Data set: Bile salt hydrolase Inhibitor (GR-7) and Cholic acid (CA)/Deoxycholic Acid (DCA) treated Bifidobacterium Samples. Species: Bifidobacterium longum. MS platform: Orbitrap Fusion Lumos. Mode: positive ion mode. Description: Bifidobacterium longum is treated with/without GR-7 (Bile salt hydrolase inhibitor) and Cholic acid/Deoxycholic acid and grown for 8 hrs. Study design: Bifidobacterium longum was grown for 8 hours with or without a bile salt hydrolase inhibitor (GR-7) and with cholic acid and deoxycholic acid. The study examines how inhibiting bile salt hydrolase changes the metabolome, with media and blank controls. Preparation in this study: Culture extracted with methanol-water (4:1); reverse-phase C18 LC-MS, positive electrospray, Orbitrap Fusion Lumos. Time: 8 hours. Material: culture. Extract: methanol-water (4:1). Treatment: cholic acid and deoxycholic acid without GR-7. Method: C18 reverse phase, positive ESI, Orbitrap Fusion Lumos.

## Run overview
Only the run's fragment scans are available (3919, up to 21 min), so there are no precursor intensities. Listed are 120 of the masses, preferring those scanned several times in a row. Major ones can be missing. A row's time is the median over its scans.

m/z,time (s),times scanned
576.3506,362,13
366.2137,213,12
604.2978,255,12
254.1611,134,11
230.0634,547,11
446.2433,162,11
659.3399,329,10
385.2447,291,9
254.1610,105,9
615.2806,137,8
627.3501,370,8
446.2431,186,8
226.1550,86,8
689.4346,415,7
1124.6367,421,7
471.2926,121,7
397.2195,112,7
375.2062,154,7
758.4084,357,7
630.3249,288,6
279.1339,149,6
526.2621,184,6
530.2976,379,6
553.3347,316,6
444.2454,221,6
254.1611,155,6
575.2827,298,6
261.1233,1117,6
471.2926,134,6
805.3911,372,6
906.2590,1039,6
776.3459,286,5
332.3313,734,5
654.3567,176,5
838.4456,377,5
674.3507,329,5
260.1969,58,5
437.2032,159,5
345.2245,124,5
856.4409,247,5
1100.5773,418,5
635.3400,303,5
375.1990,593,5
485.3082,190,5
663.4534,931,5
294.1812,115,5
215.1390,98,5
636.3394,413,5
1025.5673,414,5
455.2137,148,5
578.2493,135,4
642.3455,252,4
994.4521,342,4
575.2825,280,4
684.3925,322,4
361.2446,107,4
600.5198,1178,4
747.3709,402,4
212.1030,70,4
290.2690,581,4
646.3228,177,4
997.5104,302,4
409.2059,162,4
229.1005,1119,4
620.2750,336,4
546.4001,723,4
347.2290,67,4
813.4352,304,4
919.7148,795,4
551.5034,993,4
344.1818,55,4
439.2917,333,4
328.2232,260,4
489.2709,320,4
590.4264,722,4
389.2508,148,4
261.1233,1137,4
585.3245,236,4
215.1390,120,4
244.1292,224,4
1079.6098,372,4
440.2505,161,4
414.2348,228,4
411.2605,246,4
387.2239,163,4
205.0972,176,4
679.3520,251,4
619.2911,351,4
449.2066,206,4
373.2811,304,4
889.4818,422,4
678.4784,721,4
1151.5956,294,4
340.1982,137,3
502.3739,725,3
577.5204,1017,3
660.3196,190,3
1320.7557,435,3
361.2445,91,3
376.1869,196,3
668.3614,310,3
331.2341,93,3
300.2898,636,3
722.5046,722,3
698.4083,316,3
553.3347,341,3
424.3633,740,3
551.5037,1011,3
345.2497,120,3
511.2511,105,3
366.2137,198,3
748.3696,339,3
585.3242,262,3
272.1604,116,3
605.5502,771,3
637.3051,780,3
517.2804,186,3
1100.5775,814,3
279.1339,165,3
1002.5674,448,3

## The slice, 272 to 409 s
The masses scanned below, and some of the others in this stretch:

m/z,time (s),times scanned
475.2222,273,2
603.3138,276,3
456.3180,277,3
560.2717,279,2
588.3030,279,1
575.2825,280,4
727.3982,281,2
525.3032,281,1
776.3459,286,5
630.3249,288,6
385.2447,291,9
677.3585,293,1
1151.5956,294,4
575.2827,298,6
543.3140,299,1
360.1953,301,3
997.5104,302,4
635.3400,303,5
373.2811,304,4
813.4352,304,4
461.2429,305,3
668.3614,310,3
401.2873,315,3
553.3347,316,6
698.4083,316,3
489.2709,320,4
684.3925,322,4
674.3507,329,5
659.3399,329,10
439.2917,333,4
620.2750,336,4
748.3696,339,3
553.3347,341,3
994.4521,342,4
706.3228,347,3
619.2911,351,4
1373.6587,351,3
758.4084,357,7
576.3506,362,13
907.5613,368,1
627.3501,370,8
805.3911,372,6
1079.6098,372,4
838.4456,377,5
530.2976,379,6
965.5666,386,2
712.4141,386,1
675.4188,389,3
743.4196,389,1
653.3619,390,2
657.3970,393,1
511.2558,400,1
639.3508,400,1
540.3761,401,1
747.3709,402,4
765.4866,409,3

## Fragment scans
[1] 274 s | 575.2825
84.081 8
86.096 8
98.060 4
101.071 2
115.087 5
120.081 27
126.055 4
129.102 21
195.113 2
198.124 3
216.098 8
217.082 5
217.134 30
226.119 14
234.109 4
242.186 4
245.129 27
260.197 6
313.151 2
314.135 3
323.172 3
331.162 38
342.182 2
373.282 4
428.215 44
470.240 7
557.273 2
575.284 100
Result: Likely NC(=O)CCC(NC(=O)C1CCCN1C(=O)C1CCCN1C(=O)C(N)Cc1ccccc1)C(=O)NC(CO)C(=O)O or a close isomer (C27H38N6O8, [M+H]+). Class: Polypeptides.
Peaks:
84.081 = C5H10N+
86.096 = C5H12N+
98.060 = C5H8NO+
101.071 = C4H9N2O+
115.087 = C5H11N2O+
120.081 = C8H10N+
126.055 = C6H8NO2+
129.102 = C6H13N2O+
195.113 = C10H15N2O2+
198.124 = C9H16N3O2+
216.098 = C8H14N3O4+
217.134 = C13H17N2O+
226.119 = C10H16N3O3+
234.109 = C8H16N3O5+
242.186 = C12H24N3O2+
245.129 = C14H17N2O2+
260.197 = C12H26N3O3+
313.151 = C13H21N4O5+
314.135 = C13H20N3O6+
323.172 = C15H23N4O4+
331.162 = C13H23N4O6+
342.182 = C19H24N3O3+
428.215 = C18H30N5O7+
470.240 = C24H32N5O5+
557.273 = C27H37N6O7+
575.284 = C27H39N6O8+ (precursor)

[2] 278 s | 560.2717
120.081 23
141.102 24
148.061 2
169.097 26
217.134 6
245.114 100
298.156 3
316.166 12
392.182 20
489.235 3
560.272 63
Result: Likely CC(N)C(=O)N1CCCC1C(=O)NC(Cc1ccccc1)C(=O)N1CCCC1C(=O)NC(CCC(=O)O)C(=O)O or a close isomer (C27H37N5O8, [M+H]+). Class: Polypeptides.
Peaks:
120.081 = C8H10N+
141.102 = C7H13N2O+
169.097 = C8H13N2O2+
217.134 = C13H17N2O+
245.114 = C10H17N2O5+
316.166 = C17H22N3O3+
560.272 = C27H38N5O8+ (precursor)

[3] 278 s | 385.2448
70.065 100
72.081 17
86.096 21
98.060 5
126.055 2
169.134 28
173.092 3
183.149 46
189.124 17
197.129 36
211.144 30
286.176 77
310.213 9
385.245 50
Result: Ion C18H33N4O5+, likely [M+H]+ of C18H32N4O5; structure open. Class: Polypeptides.
Ranked candidates for C18H32N4O5 [M+H]+:
CC(C)CC(NC(=O)C1CCCN1C(=O)C(N)C(C)C)C(=O)NCC(=O)O (in silico) 0.14
CCC(C)C(NC(=O)C1CCCN1C(=O)C(N)C(C)C)C(=O)NCC(=O)O (in silico) 0.05
none of these 0.81
Peaks:
70.065 = C4H8N+
72.081 = C4H10N+
86.096 = C5H12N+
98.060 = C5H8NO+
169.134 = C9H17N2O+
183.149 = C10H19N2O+
189.124 = C8H17N2O3+
197.129 = C10H17N2O2+
211.144 = C11H19N2O2+
286.176 = C13H24N3O4+
310.213 = C16H28N3O3+
385.245 = C18H33N4O5+ (precursor)

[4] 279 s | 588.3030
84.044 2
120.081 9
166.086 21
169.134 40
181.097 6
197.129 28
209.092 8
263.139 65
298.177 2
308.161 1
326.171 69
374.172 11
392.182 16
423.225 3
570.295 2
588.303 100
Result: Likely CC(C)C(NC(=O)C1CCCN1)C(=O)NC(CCC(=O)O)C(=O)N1CCCC1C(=O)NC(Cc1ccccc1)C(=O)O or a close isomer (C29H41N5O8, [M+H]+). Class: Polypeptides.
Peaks:
120.081 = C8H10N+
166.086 = C9H12NO2+
169.134 = C9H17N2O+
181.097 = C9H13N2O2+
197.129 = C10H17N2O2+
209.092 = C10H13N2O3+
263.139 = C14H19N2O3+
326.171 = C15H24N3O5+
374.172 = C19H24N3O5+
392.182 = C19H26N3O6+
588.303 = C29H42N5O8+ (precursor)

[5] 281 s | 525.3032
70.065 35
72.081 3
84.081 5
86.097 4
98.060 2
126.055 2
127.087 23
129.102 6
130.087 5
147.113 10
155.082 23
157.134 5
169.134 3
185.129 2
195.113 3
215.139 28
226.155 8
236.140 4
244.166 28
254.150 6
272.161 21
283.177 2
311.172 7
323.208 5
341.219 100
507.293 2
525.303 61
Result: [M+H]+ of C24H40N6O7; a weak lead is NCCCCC(NC(=O)C(CO)NC(=O)C1CCCN1C(=O)C1CCCN1C(=O)C1CCCN1)C(=O)O or something close to it. Class: Polypeptides.
Peaks:
70.065 = C4H8N+
84.081 = C5H10N+
86.097 = C5H12N+
127.087 = C6H11N2O+
129.102 = C6H13N2O+
130.087 = C6H12NO2+
147.113 = C6H15N2O2+
155.082 = C7H11N2O2+
157.134 = C8H17N2O+
215.139 = C10H19N2O3+
226.155 = C11H20N3O2+
236.140 = C12H18N3O2+
244.166 = C11H22N3O3+
254.150 = C12H20N3O3+
272.161 = C12H22N3O4+
311.172 = C14H23N4O4+
323.208 = C16H27N4O3+
525.303 = C24H41N6O7+ (precursor)

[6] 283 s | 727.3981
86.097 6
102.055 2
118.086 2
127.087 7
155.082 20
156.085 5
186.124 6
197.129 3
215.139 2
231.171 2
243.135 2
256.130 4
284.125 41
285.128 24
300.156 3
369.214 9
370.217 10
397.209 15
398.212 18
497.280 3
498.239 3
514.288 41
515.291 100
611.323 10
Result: Ion C32H55N8O11+, likely [M+H]+ of C32H54N8O11; structure open. Class: Carboxylic acids and derivatives. A better scan would help confirm this.
Peaks:
86.097 = C5H12N+
127.087 = C6H11N2O+
155.082 = C7H11N2O2+
186.124 = C8H16N3O2+
370.217 = C26H28NO+
515.291 = C20H43N4O11+

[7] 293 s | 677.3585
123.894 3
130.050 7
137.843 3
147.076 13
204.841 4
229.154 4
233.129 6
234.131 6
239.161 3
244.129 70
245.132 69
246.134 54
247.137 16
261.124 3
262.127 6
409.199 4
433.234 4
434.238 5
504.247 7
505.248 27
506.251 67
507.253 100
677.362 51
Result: Small ions: 147.076 C5H11N2O3+, 130.050 C5H8NO3+.

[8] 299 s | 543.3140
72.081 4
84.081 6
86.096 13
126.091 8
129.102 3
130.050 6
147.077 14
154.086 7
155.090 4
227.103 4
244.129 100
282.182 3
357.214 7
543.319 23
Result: [M+H]+ of C24H42N6O8; a weak lead is CCC(C)C(NC(=O)C(CO)NC(=O)C(N)C(C)C)C(=O)N1CCCC1C(=O)NC(CCC(N)=O)C(=O)O or something close to it.
Peaks:
72.081 = C4H10N+
84.081 = C5H10N+
86.096 = C5H12N+
126.091 = C7H12NO+
130.050 = C5H8NO3+
147.077 = C5H11N2O3+
154.086 = C8H12NO2+
244.129 = C10H18N3O4+
357.214 = C16H29N4O5+
543.319 = C24H43N6O8+ (precursor)

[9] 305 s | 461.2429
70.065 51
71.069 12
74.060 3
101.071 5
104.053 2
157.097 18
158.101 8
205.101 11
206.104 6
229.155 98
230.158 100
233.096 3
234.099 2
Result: Ion formula C20H37N4O6S+; adduct and structure open. Class: Carboxylic acids and derivatives.
Peaks:
70.065 = C4H8N+
101.071 = C4H9N2O+
157.097 = C7H13N2O2+
229.155 = C11H21N2O3+

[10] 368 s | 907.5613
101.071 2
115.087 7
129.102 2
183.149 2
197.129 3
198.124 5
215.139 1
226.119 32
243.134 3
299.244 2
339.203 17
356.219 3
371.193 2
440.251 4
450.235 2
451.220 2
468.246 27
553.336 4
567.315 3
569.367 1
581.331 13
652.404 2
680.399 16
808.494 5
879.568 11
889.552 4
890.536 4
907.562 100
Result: Ion C43H75N10O11+, likely [M+H]+ of C43H74N10O11; structure open. Class: Carboxylic acids and derivatives.
Peaks:
101.071 = C4H9N2O+
115.087 = C5H11N2O+
129.102 = C6H13N2O+
183.149 = C10H19N2O+
197.129 = C10H17N2O2+
198.124 = C9H16N3O2+
215.139 = C10H19N2O3+
226.119 = C10H16N3O3+
299.244 = C15H31N4O2+
356.219 = C18H26N7O+
371.193 = C17H23N8O2+
879.568 = C42H75N10O10+
889.552 = C43H73N10O10+
890.536 = C43H72N9O11+
907.562 = C43H75N10O11+ (precursor)

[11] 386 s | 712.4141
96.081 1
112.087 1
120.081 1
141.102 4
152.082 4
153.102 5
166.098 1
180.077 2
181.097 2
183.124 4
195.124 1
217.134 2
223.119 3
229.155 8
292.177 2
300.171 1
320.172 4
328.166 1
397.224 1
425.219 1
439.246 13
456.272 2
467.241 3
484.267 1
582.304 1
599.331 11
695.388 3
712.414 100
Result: Mass differences fit NH3 to 695.388. Small ions: 166.098 C8H12N3O+, 153.102 C8H13N2O+, 152.082 C7H10N3O+, 141.102 C7H13N2O+, 120.081 C8H10N+, 112.087 C5H10N3+, 96.081 C6H10N+.

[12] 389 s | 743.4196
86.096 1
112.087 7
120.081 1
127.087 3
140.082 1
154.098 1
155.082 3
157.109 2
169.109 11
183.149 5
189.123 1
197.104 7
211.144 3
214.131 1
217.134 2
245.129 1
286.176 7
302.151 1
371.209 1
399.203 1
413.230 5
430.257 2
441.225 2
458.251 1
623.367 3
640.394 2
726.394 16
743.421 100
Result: Mass differences fit NH3 to 726.394. Formula candidates: C37H60N4NaO10+ 0.60; C35H55N10O8+ 0.10. The first would be C37H60N4O10 as [M+Na]+. Assuming C37H60N4NaO10+: fragment formulas: 726.394 C37H57N3NaO10+, 623.367 C34H52N2NaO7+, 458.251 C24H37NNaO6+, 441.225 C24H34NaO6+, 413.230 C23H34NaO5+, 399.203 C21H27N4O4+, 371.209 C23H28N2NaO+, 286.176 C13H24N3O4+, 217.134 C13H17N2O+, 214.131 C11H17N3Na+, 211.144 C11H19N2O2+, 197.104 C8H13N4O2+, 189.123 C8H17N2O3+, 183.149 C10H19N2O+, 169.109 C7H13N4O+, 157.109 C6H13N4O+, 155.082 C7H11N2O2+, 154.098 C7H12N3O+, 140.082 C6H10N3O+, 127.087 C6H11N2O+, 120.081 C8H10N+, 112.087 C5H10N3+, 86.096 C5H12N+.

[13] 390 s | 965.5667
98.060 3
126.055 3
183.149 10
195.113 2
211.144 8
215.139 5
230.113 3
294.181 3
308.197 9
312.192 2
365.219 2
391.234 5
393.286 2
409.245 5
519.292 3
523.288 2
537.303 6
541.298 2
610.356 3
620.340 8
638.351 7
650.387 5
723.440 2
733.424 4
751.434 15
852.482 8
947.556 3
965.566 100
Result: Ion C45H77N10O13+, likely [M+H]+ of C45H76N10O13; structure open. Class: Polypeptides.
Ranked candidates for C45H76N10O13 [M+H]+:
CCC(C)C(N)C(=O)N1CCCC1C(=O)N1CCCC1C(=O)NC(CC(C)C)C(=O)NC(C(=O)NC(CCC(N)=O)C(=O)NC(C(=O)N1CCCC1C(=O)NC(C(=O)O)C(C)C)C(C)O)C(C)O 0.51
none of these 0.49
Peaks:
98.060 = C5H8NO+
126.055 = C6H8NO2+
183.149 = C10H19N2O+
195.113 = C10H15N2O2+
211.144 = C11H19N2O2+
215.139 = C10H19N2O3+
230.113 = C9H16N3O4+
294.181 = C15H24N3O3+
308.197 = C16H26N3O3+
312.192 = C15H26N3O4+
391.234 = C20H31N4O4+
393.286 = C21H37N4O3+
751.434 = C35H59N8O10+
852.482 = C39H66N9O12+
947.556 = C45H75N10O12+
965.566 = C45H77N10O13+ (precursor)

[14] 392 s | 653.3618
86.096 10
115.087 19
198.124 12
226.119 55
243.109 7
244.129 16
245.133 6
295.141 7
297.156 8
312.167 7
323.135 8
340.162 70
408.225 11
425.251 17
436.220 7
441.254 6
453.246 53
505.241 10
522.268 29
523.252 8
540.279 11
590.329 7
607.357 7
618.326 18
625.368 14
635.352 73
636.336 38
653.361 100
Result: Ion C29H49N8O9+, likely [M+H]+ of C29H48N8O9; structure open. Class: Carboxylic acids and derivatives.
Peaks:
86.096 = C5H12N+
115.087 = C5H11N2O+
198.124 = C9H16N3O2+
226.119 = C10H16N3O3+
243.109 = C9H15N4O4+
312.167 = C13H22N5O4+
408.225 = C19H30N5O5+
505.241 = C23H33N6O7+
590.329 = C28H44N7O7+
607.357 = C28H47N8O7+
618.326 = C29H44N7O8+
625.368 = C28H49N8O8+
635.352 = C29H47N8O8+
636.336 = C29H46N7O9+
653.361 = C29H49N8O9+ (precursor)

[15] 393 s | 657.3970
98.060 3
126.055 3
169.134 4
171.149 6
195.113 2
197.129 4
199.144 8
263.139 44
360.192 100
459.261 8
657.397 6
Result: Likely CC(C)C(N)C(=O)NC(C(=O)NC(C(=O)N1CCCC1C(=O)N1CCCC1C(=O)NC(Cc1ccccc1)C(=O)O)C(C)C)C(C)C or a close isomer (C34H52N6O7, [M+H]+). Class: Polypeptides.
Peaks:
171.149 = C9H19N2O+
197.129 = C10H17N2O2+
199.144 = C10H19N2O2+
263.139 = C14H19N2O3+
360.192 = C19H26N3O4+
459.261 = C24H35N4O5+
657.397 = C34H53N6O7+ (precursor)

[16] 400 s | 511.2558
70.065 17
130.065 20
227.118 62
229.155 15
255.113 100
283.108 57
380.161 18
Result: Ion C27H35N4O6+, likely [M+H]+ of C27H34N4O6; structure open.
Peaks:
70.065 = C4H8N+
130.065 = C9H8N+
227.118 = C14H15N2O+
229.155 = C11H21N2O3+
255.113 = C15H15N2O2+
283.108 = C16H15N2O3+
380.161 = C21H22N3O4+

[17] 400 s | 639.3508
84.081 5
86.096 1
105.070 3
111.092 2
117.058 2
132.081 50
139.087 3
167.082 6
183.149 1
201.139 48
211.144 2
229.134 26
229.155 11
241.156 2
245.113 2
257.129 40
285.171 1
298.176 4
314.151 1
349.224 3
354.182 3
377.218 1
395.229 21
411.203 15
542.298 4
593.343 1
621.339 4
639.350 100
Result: Ion C33H47N6O7+, likely [M+H]+ of C33H46N6O7; structure open.
Peaks:
84.081 = C5H10N+
105.070 = C8H9+
132.081 = C9H10N+
139.087 = C7H11N2O+
167.082 = C8H11N2O2+
201.139 = C13H17N2+
229.134 = C14H17N2O+
229.155 = C11H21N2O3+
245.113 = C10H17N2O5+
257.129 = C15H17N2O2+
298.176 = C14H24N3O4+
349.224 = C18H29N4O3+
354.182 = C20H24N3O3+
395.229 = C19H31N4O5+
411.203 = C22H27N4O4+
542.298 = C28H40N5O6+
621.339 = C33H45N6O6+
639.350 = C33H47N6O7+ (precursor)

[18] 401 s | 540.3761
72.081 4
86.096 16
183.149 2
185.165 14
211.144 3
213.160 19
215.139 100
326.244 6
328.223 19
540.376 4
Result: Ion C27H50N5O6+, likely [M+H]+ of C27H49N5O6; structure open. Class: Polypeptides.
Peaks:
86.096 = C5H12N+
185.165 = C10H21N2O+
213.160 = C11H21N2O2+
215.139 = C10H19N2O3+
326.244 = C17H32N3O3+
328.223 = C16H30N3O4+
540.376 = C27H50N5O6+ (precursor)

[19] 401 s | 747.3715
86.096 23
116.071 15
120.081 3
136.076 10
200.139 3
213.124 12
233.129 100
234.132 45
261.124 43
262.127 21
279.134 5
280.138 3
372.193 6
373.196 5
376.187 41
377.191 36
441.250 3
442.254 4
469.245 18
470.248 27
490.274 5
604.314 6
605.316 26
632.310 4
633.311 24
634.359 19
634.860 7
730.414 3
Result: Ion C39H51N6O9+, likely [M+H]+ of C39H50N6O9; structure open. Class: Polypeptides.
Peaks:
86.096 = C5H12N+
116.071 = C5H10NO2+
136.076 = C8H10NO+
213.124 = C10H17N2O3+
233.129 = C13H17N2O2+
261.124 = C14H17N2O3+
376.187 = C19H26N3O5+
469.245 = C25H33N4O5+
490.274 = C34H36NO2+
605.316 = C30H45N4O9+
634.359 = C35H48N5O6+

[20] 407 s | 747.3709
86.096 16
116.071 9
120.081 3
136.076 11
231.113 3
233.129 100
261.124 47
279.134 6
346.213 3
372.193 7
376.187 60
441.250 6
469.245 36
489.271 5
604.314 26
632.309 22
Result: Ion C39H51N6O9+, likely [M+H]+ of C39H50N6O9; structure open. Class: Polypeptides.
Ranked candidates for C39H50N6O9 [M+H]+:
CC(C)CC(NC(=O)C(Cc1ccccc1)NC(=O)C1CCC(=O)N1)C(=O)N1CCCC1C(=O)NC(Cc1ccc(O)cc1)C(=O)N1CCCC1C(=O)O (in silico) 0.18
none of these 0.82
Peaks:
86.096 = C5H12N+
116.071 = C5H10NO2+
136.076 = C8H10NO+
233.129 = C13H17N2O2+
261.124 = C14H17N2O3+
376.187 = C19H26N3O5+
441.250 = C24H33N4O4+
469.245 = C25H33N4O5+
489.271 = C25H37N4O6+

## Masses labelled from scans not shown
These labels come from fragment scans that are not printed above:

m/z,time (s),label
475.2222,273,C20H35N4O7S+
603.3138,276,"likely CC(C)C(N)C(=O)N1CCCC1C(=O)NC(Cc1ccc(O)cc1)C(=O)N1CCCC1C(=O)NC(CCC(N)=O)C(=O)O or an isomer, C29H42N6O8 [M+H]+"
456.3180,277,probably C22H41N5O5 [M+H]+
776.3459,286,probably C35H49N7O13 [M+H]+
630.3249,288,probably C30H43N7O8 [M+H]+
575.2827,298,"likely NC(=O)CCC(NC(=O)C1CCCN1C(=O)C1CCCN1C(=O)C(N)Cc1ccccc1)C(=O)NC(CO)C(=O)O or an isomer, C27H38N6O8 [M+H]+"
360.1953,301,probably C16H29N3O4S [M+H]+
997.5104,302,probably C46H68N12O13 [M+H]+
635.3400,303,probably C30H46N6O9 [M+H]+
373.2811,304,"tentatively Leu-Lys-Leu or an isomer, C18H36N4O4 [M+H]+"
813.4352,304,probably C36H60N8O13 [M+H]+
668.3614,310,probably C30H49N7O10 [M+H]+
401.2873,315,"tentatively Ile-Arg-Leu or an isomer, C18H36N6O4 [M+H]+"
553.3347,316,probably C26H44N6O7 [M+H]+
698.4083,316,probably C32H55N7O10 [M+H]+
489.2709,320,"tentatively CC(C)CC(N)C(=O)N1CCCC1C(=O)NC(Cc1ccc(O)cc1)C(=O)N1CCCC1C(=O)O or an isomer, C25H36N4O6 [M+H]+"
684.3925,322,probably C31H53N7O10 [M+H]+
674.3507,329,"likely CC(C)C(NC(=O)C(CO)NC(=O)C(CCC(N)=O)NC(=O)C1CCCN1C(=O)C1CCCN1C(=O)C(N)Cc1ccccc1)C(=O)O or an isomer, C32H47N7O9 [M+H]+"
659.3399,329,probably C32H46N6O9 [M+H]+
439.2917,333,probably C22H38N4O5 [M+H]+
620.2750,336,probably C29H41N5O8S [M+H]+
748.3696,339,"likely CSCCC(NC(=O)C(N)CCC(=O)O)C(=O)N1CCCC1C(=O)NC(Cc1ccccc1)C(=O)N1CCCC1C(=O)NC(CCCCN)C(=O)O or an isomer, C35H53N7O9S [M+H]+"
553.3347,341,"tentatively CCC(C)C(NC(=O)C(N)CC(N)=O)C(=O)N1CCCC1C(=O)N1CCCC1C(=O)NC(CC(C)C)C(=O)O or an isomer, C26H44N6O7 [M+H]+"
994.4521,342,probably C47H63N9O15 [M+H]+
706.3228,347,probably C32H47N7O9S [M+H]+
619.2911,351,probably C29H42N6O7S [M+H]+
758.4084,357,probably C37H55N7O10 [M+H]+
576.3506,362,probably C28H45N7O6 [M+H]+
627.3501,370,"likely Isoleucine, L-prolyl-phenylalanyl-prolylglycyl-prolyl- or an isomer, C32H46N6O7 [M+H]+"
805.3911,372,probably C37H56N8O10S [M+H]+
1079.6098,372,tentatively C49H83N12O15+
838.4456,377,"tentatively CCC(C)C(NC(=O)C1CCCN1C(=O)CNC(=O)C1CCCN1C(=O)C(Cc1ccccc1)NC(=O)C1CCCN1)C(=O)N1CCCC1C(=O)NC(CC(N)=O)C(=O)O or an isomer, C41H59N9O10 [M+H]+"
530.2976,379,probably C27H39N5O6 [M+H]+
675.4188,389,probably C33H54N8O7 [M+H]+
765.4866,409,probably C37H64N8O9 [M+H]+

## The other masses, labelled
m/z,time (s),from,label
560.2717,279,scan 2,"likely CC(N)C(=O)N1CCCC1C(=O)NC(Cc1ccccc1)C(=O)N1CCCC1C(=O)NC(CCC(=O)O)C(=O)O or an isomer, C27H37N5O8 [M+H]+"
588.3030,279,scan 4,"likely CC(C)C(NC(=O)C1CCCN1)C(=O)NC(CCC(=O)O)C(=O)N1CCCC1C(=O)NC(Cc1ccccc1)C(=O)O or an isomer, C29H41N5O8 [M+H]+"
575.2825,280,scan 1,"likely NC(=O)CCC(NC(=O)C1CCCN1C(=O)C1CCCN1C(=O)C(N)Cc1ccccc1)C(=O)NC(CO)C(=O)O or an isomer, C27H38N6O8 [M+H]+"
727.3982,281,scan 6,probably C32H54N8O11 [M+H]+
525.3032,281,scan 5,"tentatively NCCCCC(NC(=O)C(CO)NC(=O)C1CCCN1C(=O)C1CCCN1C(=O)C1CCCN1)C(=O)O or an isomer, C24H40N6O7 [M+H]+"
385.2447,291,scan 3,probably C18H32N4O5 [M+H]+
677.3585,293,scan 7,unknown
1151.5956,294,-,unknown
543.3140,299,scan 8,"tentatively CCC(C)C(NC(=O)C(CO)NC(=O)C(N)C(C)C)C(=O)N1CCCC1C(=O)NC(CCC(N)=O)C(=O)O or an isomer, C24H42N6O8 [M+H]+"
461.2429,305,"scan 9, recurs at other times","C20H37N4O6S+ (perhaps background, or a peak's tail)"
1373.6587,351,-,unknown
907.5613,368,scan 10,probably C43H74N10O11 [M+H]+
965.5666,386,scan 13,probably C45H76N10O13 [M+H]+
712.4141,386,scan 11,unknown
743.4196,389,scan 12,unknown
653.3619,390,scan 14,probably C29H48N8O9 [M+H]+
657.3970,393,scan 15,"likely CC(C)C(N)C(=O)NC(C(=O)NC(C(=O)N1CCCC1C(=O)N1CCCC1C(=O)NC(Cc1ccccc1)C(=O)O)C(C)C)C(C)C or an isomer, C34H52N6O7 [M+H]+"
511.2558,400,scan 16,probably C27H34N4O6 [M+H]+
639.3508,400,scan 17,probably C33H46N6O7 [M+H]+
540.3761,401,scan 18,probably C27H49N5O6 [M+H]+
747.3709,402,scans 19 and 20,probably C39H50N6O9 [M+H]+